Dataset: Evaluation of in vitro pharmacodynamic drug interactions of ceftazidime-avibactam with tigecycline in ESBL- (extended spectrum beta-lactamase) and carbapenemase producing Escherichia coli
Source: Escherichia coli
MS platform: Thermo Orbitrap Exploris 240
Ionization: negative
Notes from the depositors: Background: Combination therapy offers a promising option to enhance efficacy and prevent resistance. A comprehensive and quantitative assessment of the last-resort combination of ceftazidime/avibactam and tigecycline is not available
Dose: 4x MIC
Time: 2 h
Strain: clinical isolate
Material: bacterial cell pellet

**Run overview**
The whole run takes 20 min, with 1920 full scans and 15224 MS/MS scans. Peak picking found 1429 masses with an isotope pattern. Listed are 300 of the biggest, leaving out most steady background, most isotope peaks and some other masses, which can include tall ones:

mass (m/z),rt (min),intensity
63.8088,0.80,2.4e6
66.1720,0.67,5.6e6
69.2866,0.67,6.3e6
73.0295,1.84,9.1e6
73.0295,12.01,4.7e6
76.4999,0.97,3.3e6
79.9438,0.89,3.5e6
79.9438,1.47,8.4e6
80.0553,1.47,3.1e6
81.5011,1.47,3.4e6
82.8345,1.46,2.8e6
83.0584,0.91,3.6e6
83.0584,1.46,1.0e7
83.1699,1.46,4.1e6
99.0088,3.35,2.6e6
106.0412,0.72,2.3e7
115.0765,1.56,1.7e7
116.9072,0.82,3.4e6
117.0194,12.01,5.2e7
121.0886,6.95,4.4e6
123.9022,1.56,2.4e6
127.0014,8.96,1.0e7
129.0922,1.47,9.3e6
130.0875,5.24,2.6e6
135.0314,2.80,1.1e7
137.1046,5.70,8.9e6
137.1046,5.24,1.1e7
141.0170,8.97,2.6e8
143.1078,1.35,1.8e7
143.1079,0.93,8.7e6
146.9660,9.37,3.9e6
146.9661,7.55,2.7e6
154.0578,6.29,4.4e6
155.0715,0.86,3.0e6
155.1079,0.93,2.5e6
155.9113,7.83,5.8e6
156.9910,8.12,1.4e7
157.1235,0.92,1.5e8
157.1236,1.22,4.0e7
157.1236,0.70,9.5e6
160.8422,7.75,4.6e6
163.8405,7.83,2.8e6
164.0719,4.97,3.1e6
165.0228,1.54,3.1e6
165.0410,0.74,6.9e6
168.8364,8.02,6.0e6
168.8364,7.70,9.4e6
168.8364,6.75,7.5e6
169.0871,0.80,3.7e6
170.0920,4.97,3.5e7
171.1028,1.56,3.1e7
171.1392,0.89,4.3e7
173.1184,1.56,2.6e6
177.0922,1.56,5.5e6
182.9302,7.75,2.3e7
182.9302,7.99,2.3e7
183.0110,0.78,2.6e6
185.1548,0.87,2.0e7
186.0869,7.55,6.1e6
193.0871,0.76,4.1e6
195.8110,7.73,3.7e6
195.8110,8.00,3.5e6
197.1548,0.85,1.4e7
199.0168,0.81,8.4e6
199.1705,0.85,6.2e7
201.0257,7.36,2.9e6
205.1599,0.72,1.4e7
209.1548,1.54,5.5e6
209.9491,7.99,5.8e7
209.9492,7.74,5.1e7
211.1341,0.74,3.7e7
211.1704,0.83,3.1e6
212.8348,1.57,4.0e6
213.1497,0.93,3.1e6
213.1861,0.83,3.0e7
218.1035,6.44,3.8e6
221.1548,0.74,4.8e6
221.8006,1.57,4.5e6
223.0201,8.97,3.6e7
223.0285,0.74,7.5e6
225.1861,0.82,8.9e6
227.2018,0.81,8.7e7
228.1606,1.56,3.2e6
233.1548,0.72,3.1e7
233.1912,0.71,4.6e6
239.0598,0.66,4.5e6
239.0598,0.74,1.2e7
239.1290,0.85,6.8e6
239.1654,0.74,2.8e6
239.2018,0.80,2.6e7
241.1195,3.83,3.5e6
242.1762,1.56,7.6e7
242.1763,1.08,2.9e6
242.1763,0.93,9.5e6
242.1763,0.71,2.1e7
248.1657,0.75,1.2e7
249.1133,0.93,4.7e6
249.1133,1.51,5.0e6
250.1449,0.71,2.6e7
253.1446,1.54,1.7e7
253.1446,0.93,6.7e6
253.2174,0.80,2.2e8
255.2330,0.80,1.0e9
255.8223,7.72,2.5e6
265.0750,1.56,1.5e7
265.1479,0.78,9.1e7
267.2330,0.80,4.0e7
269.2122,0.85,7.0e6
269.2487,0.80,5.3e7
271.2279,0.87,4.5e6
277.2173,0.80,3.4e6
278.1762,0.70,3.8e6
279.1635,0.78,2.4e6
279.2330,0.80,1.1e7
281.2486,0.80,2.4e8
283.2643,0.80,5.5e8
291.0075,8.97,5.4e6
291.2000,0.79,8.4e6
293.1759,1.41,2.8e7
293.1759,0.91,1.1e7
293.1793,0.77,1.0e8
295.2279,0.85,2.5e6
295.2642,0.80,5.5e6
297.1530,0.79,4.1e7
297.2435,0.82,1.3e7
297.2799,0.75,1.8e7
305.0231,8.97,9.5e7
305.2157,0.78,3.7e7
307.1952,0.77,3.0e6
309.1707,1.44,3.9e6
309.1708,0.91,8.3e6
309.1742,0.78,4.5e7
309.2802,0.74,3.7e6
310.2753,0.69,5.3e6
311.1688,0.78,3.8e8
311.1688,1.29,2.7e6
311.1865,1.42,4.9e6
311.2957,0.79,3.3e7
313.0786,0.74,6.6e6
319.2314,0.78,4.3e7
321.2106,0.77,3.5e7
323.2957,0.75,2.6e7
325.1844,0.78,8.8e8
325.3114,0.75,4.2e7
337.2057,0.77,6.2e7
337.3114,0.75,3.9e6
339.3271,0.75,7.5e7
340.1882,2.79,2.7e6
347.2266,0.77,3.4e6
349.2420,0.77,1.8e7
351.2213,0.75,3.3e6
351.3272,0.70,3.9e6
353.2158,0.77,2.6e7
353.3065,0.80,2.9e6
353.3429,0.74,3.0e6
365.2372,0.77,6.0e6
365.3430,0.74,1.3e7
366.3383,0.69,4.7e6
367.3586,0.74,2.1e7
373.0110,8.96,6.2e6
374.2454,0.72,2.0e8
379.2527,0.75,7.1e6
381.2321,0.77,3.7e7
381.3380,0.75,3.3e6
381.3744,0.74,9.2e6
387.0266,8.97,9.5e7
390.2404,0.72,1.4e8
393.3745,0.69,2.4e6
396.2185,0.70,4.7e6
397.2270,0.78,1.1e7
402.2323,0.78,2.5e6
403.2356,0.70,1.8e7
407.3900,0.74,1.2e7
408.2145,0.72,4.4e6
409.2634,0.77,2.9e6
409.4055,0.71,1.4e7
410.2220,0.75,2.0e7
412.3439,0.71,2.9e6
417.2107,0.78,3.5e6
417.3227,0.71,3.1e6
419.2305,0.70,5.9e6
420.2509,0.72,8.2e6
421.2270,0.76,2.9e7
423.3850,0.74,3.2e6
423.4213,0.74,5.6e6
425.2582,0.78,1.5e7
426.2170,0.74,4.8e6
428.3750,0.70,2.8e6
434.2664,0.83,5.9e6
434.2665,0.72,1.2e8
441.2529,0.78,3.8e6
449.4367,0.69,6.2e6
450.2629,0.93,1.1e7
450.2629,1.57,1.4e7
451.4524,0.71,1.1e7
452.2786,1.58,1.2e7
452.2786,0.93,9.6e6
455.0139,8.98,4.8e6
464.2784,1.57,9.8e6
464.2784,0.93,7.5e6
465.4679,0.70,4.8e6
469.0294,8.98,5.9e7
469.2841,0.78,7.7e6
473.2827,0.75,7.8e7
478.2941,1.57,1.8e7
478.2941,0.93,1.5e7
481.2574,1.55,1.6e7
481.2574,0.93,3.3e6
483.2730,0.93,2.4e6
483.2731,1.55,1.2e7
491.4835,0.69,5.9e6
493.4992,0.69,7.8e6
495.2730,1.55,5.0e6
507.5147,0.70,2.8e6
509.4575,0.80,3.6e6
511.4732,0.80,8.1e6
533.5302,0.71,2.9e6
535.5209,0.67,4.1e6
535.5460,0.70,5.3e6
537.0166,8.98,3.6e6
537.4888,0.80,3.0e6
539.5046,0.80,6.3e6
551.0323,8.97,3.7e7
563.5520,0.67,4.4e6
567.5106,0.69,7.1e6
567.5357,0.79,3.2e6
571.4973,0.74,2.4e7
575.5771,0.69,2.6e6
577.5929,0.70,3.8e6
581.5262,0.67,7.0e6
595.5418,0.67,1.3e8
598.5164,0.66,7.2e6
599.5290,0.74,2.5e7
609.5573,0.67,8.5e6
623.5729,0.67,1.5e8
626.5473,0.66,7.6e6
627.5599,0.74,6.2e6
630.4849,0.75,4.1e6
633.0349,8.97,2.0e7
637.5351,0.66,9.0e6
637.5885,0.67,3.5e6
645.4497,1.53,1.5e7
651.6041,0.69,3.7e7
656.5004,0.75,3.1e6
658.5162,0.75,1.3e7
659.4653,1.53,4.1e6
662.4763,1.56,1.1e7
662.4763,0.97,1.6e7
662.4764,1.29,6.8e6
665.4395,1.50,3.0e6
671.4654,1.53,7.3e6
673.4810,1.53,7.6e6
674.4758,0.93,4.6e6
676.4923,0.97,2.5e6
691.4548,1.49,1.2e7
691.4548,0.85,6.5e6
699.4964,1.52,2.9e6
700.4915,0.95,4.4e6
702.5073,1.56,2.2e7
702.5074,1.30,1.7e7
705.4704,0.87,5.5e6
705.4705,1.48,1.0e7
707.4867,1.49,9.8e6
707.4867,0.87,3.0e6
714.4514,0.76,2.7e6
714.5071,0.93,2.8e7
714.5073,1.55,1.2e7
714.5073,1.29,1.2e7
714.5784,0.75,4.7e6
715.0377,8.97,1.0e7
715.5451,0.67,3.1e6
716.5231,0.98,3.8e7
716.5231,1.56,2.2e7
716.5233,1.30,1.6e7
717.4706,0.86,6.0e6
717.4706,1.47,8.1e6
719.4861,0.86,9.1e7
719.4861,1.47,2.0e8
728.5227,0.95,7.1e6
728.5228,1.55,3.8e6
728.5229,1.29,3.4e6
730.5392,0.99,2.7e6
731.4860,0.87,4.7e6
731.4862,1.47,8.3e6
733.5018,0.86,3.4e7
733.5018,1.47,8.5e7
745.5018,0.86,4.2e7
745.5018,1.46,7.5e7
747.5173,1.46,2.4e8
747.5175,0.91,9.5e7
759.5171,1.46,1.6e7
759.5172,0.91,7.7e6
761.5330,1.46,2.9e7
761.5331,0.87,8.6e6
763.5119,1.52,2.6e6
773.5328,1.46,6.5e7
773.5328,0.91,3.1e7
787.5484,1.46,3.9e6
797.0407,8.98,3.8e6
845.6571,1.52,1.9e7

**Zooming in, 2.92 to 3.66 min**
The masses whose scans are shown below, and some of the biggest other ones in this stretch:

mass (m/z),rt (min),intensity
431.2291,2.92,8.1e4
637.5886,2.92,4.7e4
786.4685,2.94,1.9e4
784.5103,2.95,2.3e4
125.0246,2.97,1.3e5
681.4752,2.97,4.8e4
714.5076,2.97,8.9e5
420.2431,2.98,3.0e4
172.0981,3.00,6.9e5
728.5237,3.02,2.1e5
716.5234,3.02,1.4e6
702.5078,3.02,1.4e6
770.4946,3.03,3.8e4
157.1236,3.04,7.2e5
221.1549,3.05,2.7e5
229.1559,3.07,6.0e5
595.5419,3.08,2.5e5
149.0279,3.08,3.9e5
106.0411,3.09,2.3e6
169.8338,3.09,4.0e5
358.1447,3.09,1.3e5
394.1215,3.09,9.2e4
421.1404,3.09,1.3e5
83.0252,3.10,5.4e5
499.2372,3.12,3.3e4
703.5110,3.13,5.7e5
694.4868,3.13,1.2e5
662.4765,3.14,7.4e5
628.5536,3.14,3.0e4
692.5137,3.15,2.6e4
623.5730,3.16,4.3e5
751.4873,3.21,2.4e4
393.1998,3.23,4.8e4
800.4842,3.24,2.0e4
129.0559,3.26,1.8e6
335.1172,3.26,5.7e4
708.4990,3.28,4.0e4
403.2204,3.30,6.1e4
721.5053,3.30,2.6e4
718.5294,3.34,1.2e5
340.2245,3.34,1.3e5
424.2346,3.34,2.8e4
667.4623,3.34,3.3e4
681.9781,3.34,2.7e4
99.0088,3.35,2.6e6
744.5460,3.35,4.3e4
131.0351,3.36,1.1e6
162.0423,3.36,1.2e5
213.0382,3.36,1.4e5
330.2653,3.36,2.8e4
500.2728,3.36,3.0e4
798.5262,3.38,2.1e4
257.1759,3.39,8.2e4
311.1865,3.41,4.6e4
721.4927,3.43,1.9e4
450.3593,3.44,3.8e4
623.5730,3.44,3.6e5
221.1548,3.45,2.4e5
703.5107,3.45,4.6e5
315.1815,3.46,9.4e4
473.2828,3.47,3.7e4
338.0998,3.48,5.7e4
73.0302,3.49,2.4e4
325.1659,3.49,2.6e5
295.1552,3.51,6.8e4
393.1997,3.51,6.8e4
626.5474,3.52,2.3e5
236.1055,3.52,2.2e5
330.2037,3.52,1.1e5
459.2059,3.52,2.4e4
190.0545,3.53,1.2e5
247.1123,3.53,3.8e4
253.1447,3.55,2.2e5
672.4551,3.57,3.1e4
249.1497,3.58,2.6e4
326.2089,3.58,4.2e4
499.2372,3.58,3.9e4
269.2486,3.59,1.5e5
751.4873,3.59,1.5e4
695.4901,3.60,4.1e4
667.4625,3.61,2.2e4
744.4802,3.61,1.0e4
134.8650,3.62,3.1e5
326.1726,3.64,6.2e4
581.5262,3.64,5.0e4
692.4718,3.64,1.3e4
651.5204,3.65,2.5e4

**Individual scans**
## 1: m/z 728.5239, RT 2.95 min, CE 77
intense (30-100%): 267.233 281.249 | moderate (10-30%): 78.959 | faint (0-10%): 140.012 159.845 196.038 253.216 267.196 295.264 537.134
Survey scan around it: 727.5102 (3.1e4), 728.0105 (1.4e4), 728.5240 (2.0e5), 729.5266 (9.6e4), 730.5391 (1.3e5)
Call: PE 17:1_18:1, C40H76NO8P, [M-H]-; phosphatidylethanolamine by its class-specific fragments.
Peak assignments: 295.264: C19H35O2- | 281.249: C18H33O2- | 267.233: C17H31O2- | 196.038: C5H11NO5P- | 140.012: C2H7NO4P- | 78.959: O3P-

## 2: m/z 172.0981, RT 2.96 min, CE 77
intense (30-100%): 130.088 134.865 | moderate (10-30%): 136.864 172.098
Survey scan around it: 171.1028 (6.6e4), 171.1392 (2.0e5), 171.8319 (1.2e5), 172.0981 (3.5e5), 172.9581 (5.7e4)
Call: Likely formula C8H15NO3 ([M-H]-, ion C8H14NO3-). Estimated probability 0.97. Likely class: Carboxylic acids and derivatives.
Ranked candidates for C8H15NO3 [M-H]-: N-acetyl-l-leucine, CC(=O)NC(CC(C)C)C(=O)O (0.30) | N-Acetyl-allo-isoleucine, CCC(C)C(NC(C)=O)C(=O)O (0.07) | 6-Acetamidohexanoic acid, CC(=O)NCCCCCC(=O)O (0.04) | N-acetyl-d-norleucine, CCCCC(NC(C)=O)C(=O)O (0.04) | none of these (0.55)
Peak assignments: 172.098: C8H14NO3- precursor | 130.088: C6H12NO2- (C2H2O lost)

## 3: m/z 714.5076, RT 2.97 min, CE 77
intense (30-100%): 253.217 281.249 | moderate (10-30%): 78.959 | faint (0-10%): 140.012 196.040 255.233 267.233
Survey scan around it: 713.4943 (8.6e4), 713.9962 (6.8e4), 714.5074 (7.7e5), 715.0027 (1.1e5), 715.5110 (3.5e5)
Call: [M-H]- of PE 16:1_18:1, C39H74NO8P (rule-based lipid annotation). Chain lengths come from the fragments; sn-positions and double-bond positions are open.
Peak assignments: 281.249: C18H33O2- | 267.233: C17H31O2- | 253.217: C16H29O2- | 140.012: C2H7NO4P- | 78.959: O3P-

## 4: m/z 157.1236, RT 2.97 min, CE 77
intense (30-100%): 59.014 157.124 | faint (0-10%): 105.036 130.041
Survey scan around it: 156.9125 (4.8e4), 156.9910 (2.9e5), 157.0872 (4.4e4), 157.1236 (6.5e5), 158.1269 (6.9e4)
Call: Likely formula C9H18O2 ([M-H]-, ion C9H17O2-). Estimated probability 0.90.
Ranked candidates for C9H18O2 [M-H]-: Heptyl acetate, CCCCCCCOC(C)=O (0.35) | none of these (0.65)
Peak assignments: 157.124: C9H17O2- precursor | 59.014: C2H3O2- (C7H14 lost)

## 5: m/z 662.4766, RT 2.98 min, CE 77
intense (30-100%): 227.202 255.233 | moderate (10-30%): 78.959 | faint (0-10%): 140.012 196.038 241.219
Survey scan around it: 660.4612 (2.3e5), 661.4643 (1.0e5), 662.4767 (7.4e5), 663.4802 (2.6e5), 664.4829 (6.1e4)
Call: [M-H]- of PE 14:0_16:0, C35H70NO8P (rule-based lipid annotation).
Peak assignments: 255.233: C16H31O2- | 227.202: C14H27O2- | 140.012: C2H7NO4P- | 78.959: O3P-

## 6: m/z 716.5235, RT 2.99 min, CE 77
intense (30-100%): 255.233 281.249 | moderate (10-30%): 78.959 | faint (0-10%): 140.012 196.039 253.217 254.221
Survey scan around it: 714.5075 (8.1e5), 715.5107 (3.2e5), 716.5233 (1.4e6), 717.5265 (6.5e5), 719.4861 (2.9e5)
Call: The fragments point to phosphatidylethanolamine: PE 16:0_18:1, C39H76NO8P, [M-H]-.
Peak assignments: 281.249: C18H33O2- | 255.233: C16H31O2- | 253.217: C16H29O2- | 140.012: C2H7NO4P- | 78.959: O3P-

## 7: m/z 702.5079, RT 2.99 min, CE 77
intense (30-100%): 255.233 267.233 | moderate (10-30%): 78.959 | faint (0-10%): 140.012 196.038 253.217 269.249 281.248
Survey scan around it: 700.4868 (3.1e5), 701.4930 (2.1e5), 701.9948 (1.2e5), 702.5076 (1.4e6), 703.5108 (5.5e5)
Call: phosphatidylethanolamine; PE 16:0_17:1; C38H74NO8P; [M-H]-.
Peak assignments: 267.233: C17H31O2- | 255.233: C16H31O2- | 253.217: C16H29O2- | 140.012: C2H7NO4P- | 78.959: O3P-

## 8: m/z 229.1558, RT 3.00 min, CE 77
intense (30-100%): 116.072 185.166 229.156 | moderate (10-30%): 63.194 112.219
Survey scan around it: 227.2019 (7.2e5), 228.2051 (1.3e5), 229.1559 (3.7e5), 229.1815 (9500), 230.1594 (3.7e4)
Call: Likely formula C11H22N2O3 ([M-H]-, ion C11H21N2O3-). Estimated probability 1.00. Likely class: Carboxylic acids and derivatives.
Ranked candidates for C11H22N2O3 [M-H]-: Leucylvaline, CC(C)CC(N)C(=O)NC(C(=O)O)C(C)C (0.27) | H-Ile-Val-OH, CCC(C)C(N)C(=O)NC(C(=O)O)C(C)C (0.12) | none of these (0.61)
Peak assignments: 229.156: C11H21N2O3- precursor | 185.166: C10H21N2O- (CO2 lost) | 116.072: C5H10NO2- (C6H11NO lost)

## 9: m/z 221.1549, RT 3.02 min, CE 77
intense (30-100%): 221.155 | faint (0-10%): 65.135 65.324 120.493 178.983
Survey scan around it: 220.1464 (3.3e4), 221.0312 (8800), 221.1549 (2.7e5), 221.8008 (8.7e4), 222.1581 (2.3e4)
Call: Ion formula C14H21O2-; adduct and structure open. Possibly formed in the source.

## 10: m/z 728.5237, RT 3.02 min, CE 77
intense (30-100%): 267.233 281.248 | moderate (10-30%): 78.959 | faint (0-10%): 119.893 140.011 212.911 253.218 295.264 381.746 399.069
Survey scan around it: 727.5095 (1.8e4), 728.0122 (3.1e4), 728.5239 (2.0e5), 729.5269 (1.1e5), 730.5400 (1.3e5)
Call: phosphatidylethanolamine; PE 17:1_18:1; C40H76NO8P; [M-H]-.
Peak assignments: 295.264: C19H35O2- | 281.248: C18H33O2- | 267.233: C17H31O2- | 253.218: C16H29O2- | 140.011: C2H7NO4P- | 78.959: O3P-

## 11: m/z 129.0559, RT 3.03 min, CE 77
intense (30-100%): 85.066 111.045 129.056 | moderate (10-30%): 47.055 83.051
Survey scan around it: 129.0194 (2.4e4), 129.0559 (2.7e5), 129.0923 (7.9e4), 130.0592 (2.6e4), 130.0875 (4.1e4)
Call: Ion formula C6H9O3-; adduct and structure open. Estimated probability 1.00.
Peak assignments: 129.056: C6H9O3- precursor | 111.045: C6H7O2- (H2O lost) | 85.066: C5H9O- (CO2 lost) | 83.051: C5H7O- (CH2O2 lost)

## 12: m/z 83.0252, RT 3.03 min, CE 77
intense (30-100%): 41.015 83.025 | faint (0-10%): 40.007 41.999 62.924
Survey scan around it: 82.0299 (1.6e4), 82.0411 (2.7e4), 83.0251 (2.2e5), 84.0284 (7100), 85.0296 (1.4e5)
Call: Likely formula C3H4N2O ([M-H]-, ion C3H3N2O-). Estimated probability 0.95.
Ranked candidates for C3H4N2O [M-H]-: N-cyanoacetamide, CC(=O)NC#N (0.24) | none of these (0.76)
Peak assignments: 83.025: C3H3N2O- precursor | 41.999: CNO- (C2H3N lost)

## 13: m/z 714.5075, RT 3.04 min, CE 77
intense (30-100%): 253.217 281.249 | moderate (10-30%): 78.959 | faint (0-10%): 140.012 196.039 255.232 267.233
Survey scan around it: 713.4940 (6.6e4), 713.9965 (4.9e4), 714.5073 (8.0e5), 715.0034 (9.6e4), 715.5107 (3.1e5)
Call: phosphatidylethanolamine; PE 16:1_18:1; C39H74NO8P; [M-H]-.
Peak assignments: 281.249: C18H33O2- | 267.233: C17H31O2- | 253.217: C16H29O2- | 140.012: C2H7NO4P- | 78.959: O3P-

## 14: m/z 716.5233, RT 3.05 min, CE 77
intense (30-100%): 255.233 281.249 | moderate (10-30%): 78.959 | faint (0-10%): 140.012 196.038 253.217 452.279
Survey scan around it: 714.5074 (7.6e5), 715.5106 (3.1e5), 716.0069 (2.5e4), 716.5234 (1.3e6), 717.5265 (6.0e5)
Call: [M-H]- of PE 16:0_18:1, C39H76NO8P (rule-based lipid annotation).
Peak assignments: 281.249: C18H33O2- | 255.233: C16H31O2- | 253.217: C16H29O2- | 140.012: C2H7NO4P- | 78.959: O3P-

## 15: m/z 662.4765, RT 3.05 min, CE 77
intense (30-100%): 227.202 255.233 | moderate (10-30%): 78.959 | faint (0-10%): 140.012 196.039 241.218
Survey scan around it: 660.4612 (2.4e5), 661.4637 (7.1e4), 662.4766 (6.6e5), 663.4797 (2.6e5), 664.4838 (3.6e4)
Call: Level 3: PE 14:0_16:0 | C35H70NO8P | [M-H]-.
Peak assignments: 255.233: C16H31O2- | 227.202: C14H27O2- | 140.012: C2H7NO4P- | 78.959: O3P-

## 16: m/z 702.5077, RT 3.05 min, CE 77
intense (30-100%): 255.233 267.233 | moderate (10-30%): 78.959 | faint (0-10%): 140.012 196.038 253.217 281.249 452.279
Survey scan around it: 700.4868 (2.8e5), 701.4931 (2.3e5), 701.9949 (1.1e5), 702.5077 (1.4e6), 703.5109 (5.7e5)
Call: The fragments point to phosphatidylethanolamine: PE 16:0_17:1, C38H74NO8P, [M-H]-. Double-bond positions are not determined.
Peak assignments: 267.233: C17H31O2- | 255.233: C16H31O2- | 253.217: C16H29O2- | 140.012: C2H7NO4P- | 78.959: O3P-

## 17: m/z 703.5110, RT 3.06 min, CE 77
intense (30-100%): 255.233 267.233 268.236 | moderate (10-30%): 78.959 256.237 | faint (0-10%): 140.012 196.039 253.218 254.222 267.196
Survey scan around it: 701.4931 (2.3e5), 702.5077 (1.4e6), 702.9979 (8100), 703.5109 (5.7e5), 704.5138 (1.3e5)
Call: Lipid PE 33:1 (C38H74NO8P, [M-H]-); chains and positions are not fixed. What was isolated is the M+1 isotope of that ion. Estimated probability 0.91.

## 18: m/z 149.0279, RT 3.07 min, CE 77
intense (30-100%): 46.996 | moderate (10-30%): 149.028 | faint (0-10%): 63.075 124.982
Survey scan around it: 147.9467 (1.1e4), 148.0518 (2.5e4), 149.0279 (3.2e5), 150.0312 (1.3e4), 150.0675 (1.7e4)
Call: Tentatively 2-hydroxy-4-(methylthio)butanoate, CSCCC(O)C(=O)O (C5H10O3S, [M-H]-). Estimated probability 0.60.
Ranked candidates for C5H10O3S [M-H]-: 2-hydroxy-4-(methylthio)butanoate, CSCCC(O)C(=O)O (0.60) | [4-(hydroxymethyl)-1,3-oxathiolan-5-yl]methanol, OCC1OCSC1CO (0.08) | none of these (0.32)
Peak assignments: 149.028: C5H9O3S- precursor | 46.996: CH3S- (C4H6O3 lost)

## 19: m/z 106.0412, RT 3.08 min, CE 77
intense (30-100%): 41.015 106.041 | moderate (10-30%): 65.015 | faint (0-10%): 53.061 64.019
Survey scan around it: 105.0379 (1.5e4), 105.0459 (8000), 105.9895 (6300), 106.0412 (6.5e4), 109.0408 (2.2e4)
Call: Likely formula C5H5N3 ([M-H]-, ion C5H4N3-). Estimated probability 0.90.
Ranked candidates for C5H5N3 [M-H]-: 5-ethynyl-1H-imidazol-2-amine, C#Cc1cnc(N)[nH]1 (0.11) | CC(CC#N)=NC#N (in silico) (0.04) | none of these (0.85)
Peak assignments: 106.041: C5H4N3- precursor | 65.015: C3HN2- (C2H3N lost) | 64.019: C4H2N- (CH2N2 lost)

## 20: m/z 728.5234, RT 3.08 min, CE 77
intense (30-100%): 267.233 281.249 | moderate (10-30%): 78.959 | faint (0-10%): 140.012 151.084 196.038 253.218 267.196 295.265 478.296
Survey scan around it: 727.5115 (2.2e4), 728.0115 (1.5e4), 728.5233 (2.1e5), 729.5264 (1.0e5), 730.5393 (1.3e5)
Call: Fragments are those of a phosphatidylethanolamine. Mass fits PE 17:1_18:1, C40H76NO8P, as [M-H]-. Double-bond positions are not determined.
Peak assignments: 295.265: C19H35O2- | 281.249: C18H33O2- | 267.233: C17H31O2- | 253.218: C16H29O2- | 140.012: C2H7NO4P- | 78.959: O3P-

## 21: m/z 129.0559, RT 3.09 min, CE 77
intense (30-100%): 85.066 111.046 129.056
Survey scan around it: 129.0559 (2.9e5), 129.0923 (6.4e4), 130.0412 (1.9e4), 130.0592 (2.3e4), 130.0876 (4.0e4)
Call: Ion formula C6H9O3-; adduct and structure open. Estimated probability 1.00.
Peak assignments: 129.056: C6H9O3- precursor | 111.046: C6H7O2- (H2O lost) | 85.066: C5H9O- (CO2 lost)

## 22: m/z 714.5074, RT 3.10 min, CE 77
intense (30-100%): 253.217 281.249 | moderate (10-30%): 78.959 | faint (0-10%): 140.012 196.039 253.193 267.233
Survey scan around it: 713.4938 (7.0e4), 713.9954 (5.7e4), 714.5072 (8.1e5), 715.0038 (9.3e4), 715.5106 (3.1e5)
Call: The fragments point to phosphatidylethanolamine: PE 16:1_18:1, C39H74NO8P, [M-H]-.
Peak assignments: 281.249: C18H33O2- | 267.233: C17H31O2- | 253.217: C16H29O2- | 140.012: C2H7NO4P- | 78.959: O3P-

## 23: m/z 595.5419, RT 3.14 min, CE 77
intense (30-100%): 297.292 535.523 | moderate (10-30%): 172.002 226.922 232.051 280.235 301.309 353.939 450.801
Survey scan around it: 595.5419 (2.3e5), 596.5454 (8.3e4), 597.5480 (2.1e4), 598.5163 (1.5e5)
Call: Best ion formula, uncertain: C36H71N2O4-.

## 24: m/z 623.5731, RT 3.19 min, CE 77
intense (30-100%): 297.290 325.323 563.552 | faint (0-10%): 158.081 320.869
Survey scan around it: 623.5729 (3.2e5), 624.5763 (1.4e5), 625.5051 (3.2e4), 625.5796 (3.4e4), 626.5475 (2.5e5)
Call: Tentatively N-[2-(hexadecanoylamino)ethyl]octadecanamide, CCCCCCCCCCCCCCCCCC(=O)NCCNC(=O)CCCCCCCCCCCCCCC or a related isomer (C36H72N2O2, [M+CH3COO]-). Estimated probability 0.52.
Ranked candidates for C36H72N2O2 [M+CH3COO]-: N-[2-(hexadecanoylamino)ethyl]octadecanamide, CCCCCCCCCCCCCCCCCC(=O)NCCNC(=O)CCCCCCCCCCCCCCC (0.35) | none of these (0.65)
Peak assignments: 563.552: C36H71N2O2- (C2H4O2 lost) | 325.323: C20H41N2O- | 297.290: C18H37N2O-

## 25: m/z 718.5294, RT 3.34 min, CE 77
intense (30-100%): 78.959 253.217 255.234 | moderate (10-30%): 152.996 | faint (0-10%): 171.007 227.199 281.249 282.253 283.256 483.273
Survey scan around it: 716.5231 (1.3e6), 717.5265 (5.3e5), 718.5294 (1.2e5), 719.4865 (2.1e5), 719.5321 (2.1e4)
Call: Probably PE 34:1, C39H76NO8P, as [M-H]-. What was isolated is the M+2 isotope of that ion. Estimated probability 0.82.

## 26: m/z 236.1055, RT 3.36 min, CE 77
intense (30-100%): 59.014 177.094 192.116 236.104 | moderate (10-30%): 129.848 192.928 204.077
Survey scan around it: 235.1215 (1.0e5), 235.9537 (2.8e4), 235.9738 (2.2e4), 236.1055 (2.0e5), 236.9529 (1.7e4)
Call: Losses from the precursor: CO2 to 192.116.

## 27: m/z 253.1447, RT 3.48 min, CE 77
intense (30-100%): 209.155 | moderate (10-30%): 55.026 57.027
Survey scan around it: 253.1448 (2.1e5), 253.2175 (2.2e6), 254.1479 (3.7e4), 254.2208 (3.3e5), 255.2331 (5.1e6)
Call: Likely formula C14H22O4 ([M-H]-, ion C14H21O4-). Estimated probability 0.83. The spectrum may be mixed.
Ranked candidates for C14H22O4 [M-H]-: C=C1C(=O)OC(CCCCCCCC)C1C(=O)O (0.37) | 4-methyl-2-octyl-5-oxo-2H-furan-3-carboxylic acid, CCCCCCCCC1OC(=O)C(C)=C1C(=O)O (0.04) | none of these (0.59)
Peak assignments: 209.155: C13H21O2- (CO2 lost)

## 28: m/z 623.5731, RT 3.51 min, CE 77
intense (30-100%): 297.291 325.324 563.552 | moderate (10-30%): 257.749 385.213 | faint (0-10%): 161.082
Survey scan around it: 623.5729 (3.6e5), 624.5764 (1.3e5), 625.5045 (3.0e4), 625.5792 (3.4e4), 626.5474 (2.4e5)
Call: Tentatively N-[2-(hexadecanoylamino)ethyl]octadecanamide, CCCCCCCCCCCCCCCCCC(=O)NCCNC(=O)CCCCCCCCCCCCCCC or a related isomer (C36H72N2O2, [M+CH3COO]-). Estimated probability 0.51.
Ranked candidates for C36H72N2O2 [M+CH3COO]-: N-[2-(hexadecanoylamino)ethyl]octadecanamide, CCCCCCCCCCCCCCCCCC(=O)NCCNC(=O)CCCCCCCCCCCCCCC (0.35) | none of these (0.65)
Peak assignments: 563.552: C36H71N2O2- (C2H4O2 lost) | 297.291: C18H37N2O- | 161.082: C7H13O4-

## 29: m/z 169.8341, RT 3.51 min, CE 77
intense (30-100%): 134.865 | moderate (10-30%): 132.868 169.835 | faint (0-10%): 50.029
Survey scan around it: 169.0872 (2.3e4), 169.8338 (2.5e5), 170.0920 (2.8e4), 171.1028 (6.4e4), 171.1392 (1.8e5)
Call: Likely inorganic or metal-containing ion. A better scan would help confirm this. Estimated probability 0.78.

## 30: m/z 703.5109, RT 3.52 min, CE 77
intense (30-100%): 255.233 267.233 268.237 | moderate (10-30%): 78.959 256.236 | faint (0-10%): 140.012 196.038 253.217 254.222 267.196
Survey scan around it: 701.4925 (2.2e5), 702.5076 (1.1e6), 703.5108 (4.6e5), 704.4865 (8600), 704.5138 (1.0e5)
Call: Probably PE 33:1, C38H74NO8P, as [M-H]-. What was isolated is the M+1 isotope of that ion. Estimated probability 0.90.

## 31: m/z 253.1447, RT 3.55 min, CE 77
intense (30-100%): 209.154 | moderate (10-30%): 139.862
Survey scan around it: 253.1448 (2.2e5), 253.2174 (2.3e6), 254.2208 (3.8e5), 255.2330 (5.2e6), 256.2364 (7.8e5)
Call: Likely formula C14H22O4 ([M-H]-, ion C14H21O4-). A better scan would help confirm this. Estimated probability 0.78. The spectrum may be mixed.
Ranked candidates for C14H22O4 [M-H]-: C=C1C(=O)OC(CCCCCCCC)C1C(=O)O (0.30) | 4-methyl-2-octyl-5-oxo-2H-furan-3-carboxylic acid, CCCCCCCCC1OC(=O)C(C)=C1C(=O)O (0.03) | none of these (0.67)
Peak assignments: 209.154: C13H21O2- (CO2 lost)

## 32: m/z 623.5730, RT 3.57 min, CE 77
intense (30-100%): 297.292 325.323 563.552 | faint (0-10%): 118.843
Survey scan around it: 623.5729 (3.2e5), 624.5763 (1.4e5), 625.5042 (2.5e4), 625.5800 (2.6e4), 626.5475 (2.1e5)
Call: Tentatively N-[2-(hexadecanoylamino)ethyl]octadecanamide, CCCCCCCCCCCCCCCCCC(=O)NCCNC(=O)CCCCCCCCCCCCCCC or a related isomer (C36H72N2O2, [M+CH3COO]-). Estimated probability 0.52.
Ranked candidates for C36H72N2O2 [M+CH3COO]-: N-[2-(hexadecanoylamino)ethyl]octadecanamide, CCCCCCCCCCCCCCCCCC(=O)NCCNC(=O)CCCCCCCCCCCCCCC (0.35) | none of these (0.65)
Peak assignments: 563.552: C36H71N2O2- (C2H4O2 lost) | 325.323: C20H41N2O- | 297.292: C18H37N2O-

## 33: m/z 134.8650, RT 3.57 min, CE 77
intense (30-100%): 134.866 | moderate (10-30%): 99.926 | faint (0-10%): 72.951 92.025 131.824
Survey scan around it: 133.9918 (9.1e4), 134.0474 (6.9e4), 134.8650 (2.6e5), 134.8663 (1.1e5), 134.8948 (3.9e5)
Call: Likely inorganic or metal-containing ion. Estimated probability 0.65. The spectrum may be mixed.

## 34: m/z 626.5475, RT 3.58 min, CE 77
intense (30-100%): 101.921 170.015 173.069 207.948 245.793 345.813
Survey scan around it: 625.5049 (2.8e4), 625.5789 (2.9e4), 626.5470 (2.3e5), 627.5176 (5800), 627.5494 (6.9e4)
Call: Likely inorganic or metal-containing ion. Estimated probability 0.65.

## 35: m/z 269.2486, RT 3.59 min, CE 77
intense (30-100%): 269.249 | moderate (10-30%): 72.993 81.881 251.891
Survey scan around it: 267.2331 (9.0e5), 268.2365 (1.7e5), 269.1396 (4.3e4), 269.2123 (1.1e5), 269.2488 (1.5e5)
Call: Ion formula C17H33O2-; adduct and structure open. The spectrum may be mixed.

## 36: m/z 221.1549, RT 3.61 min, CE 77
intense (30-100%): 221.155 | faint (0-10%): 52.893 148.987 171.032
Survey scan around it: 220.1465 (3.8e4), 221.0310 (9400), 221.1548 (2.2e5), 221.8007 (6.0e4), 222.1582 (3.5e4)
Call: Best ion formula, uncertain: C14H21O2-. Possibly formed in the source.

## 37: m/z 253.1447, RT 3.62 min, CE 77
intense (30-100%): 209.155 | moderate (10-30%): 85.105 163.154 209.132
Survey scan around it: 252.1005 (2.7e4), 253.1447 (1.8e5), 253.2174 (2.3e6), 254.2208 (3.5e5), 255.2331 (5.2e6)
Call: Tentatively C=C1C(=O)OC(CCCCCCCC)C1C(=O)O (C14H22O4, [M-H]-). Estimated probability 0.51. Likely class: Lactones. The spectrum may be mixed.
Ranked candidates for C14H22O4 [M-H]-: C=C1C(=O)OC(CCCCCCCC)C1C(=O)O (0.51) | 4-methyl-2-octyl-5-oxo-2H-furan-3-carboxylic acid, CCCCCCCCC1OC(=O)C(C)=C1C(=O)O (0.06) | none of these (0.43)
Peak assignments: 209.155: C13H21O2- (CO2 lost)

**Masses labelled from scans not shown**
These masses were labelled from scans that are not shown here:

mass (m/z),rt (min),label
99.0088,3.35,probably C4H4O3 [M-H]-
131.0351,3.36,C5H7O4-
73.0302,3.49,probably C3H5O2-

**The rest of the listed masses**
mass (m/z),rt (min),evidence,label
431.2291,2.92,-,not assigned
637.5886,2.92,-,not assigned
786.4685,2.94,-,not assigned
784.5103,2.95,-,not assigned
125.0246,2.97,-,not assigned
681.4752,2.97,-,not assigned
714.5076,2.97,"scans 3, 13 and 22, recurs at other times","PE 16:1_18:1, C39H74NO8P [M-H]- (perhaps background, or a peak's tail)"
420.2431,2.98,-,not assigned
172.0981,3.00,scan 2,probably C8H15NO3 [M-H]-
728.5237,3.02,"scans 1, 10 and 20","PE 17:1_18:1, C40H76NO8P [M-H]-"
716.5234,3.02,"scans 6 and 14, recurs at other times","PE 16:0_18:1, C39H76NO8P [M-H]- (perhaps background, or a peak's tail)"
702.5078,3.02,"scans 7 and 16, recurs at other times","PE 16:0_17:1, C38H74NO8P [M-H]- (perhaps background, or a peak's tail)"
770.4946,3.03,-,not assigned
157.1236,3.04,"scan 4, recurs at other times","probably C9H18O2 [M-H]- (perhaps background, or a peak's tail)"
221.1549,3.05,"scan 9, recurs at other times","probably C14H21O2- (perhaps background, or a peak's tail)"
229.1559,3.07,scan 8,probably C11H22N2O3 [M-H]-
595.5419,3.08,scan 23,tentatively C36H71N2O4-
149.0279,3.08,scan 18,"tentatively 2-hydroxy-4-(methylthio)butanoate, C5H10O3S [M-H]-"
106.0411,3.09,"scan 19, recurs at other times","probably C5H5N3 [M-H]- (perhaps background, or a peak's tail)"
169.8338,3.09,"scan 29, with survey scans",probably an isotope peak of 167.8369
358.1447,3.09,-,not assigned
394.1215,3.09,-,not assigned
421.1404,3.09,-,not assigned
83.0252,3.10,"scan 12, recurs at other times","probably C3H4N2O [M-H]- (perhaps background, or a peak's tail)"
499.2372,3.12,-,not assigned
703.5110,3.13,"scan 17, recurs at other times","perhaps an isotope peak of C38H73NO8P- (perhaps background, or a peak's tail)"
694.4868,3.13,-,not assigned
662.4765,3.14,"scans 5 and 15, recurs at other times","PE 14:0_16:0, C35H70NO8P [M-H]- (perhaps background, or a peak's tail)"
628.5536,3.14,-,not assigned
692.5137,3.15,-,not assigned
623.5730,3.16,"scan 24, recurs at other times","tentatively N-[2-(hexadecanoylamino)ethyl]octadecanamide or an isomer, C36H72N2O2 [M+CH3COO]-, usually a lab contaminant (perhaps background, or a peak's tail)"
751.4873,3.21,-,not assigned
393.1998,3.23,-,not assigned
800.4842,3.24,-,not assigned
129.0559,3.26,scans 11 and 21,C6H9O3-
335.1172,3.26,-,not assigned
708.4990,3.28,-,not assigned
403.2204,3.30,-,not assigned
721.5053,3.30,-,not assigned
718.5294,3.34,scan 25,perhaps an isotope peak of C39H75NO8P-
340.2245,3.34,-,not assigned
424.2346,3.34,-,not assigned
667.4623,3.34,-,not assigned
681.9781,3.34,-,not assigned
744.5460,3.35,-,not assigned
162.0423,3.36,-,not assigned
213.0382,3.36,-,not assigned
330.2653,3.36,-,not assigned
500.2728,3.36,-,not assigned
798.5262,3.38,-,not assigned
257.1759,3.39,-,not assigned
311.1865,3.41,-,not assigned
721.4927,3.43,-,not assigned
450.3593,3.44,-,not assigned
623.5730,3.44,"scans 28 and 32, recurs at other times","tentatively N-[2-(hexadecanoylamino)ethyl]octadecanamide or an isomer, C36H72N2O2 [M+CH3COO]-, usually a lab contaminant (perhaps background, or a peak's tail)"
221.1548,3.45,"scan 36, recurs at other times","tentatively C14H21O2- (perhaps background, or a peak's tail)"
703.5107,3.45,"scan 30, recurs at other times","perhaps an isotope peak of C38H73NO8P- (perhaps background, or a peak's tail)"
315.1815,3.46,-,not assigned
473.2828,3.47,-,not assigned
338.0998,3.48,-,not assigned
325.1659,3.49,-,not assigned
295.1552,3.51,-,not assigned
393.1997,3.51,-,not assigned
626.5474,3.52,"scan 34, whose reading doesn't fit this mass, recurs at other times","not assigned (perhaps background, or a peak's tail)"
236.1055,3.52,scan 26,not assigned
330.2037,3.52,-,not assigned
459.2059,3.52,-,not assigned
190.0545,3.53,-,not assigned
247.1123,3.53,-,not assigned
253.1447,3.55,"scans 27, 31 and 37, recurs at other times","tentatively C=C1C(=O)OC(CCCCCCCC)C1C(=O)O, C14H22O4 [M-H]- (the spectrum may be mixed) (perhaps background, or a peak's tail)"
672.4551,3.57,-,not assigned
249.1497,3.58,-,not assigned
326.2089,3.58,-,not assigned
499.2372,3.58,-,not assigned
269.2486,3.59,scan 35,probably C17H33O2- (the spectrum may be mixed)
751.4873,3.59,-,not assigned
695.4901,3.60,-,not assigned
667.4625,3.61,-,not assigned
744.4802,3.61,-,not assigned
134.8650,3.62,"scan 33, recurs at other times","probably an inorganic or metal-containing ion (perhaps background, or a peak's tail)"
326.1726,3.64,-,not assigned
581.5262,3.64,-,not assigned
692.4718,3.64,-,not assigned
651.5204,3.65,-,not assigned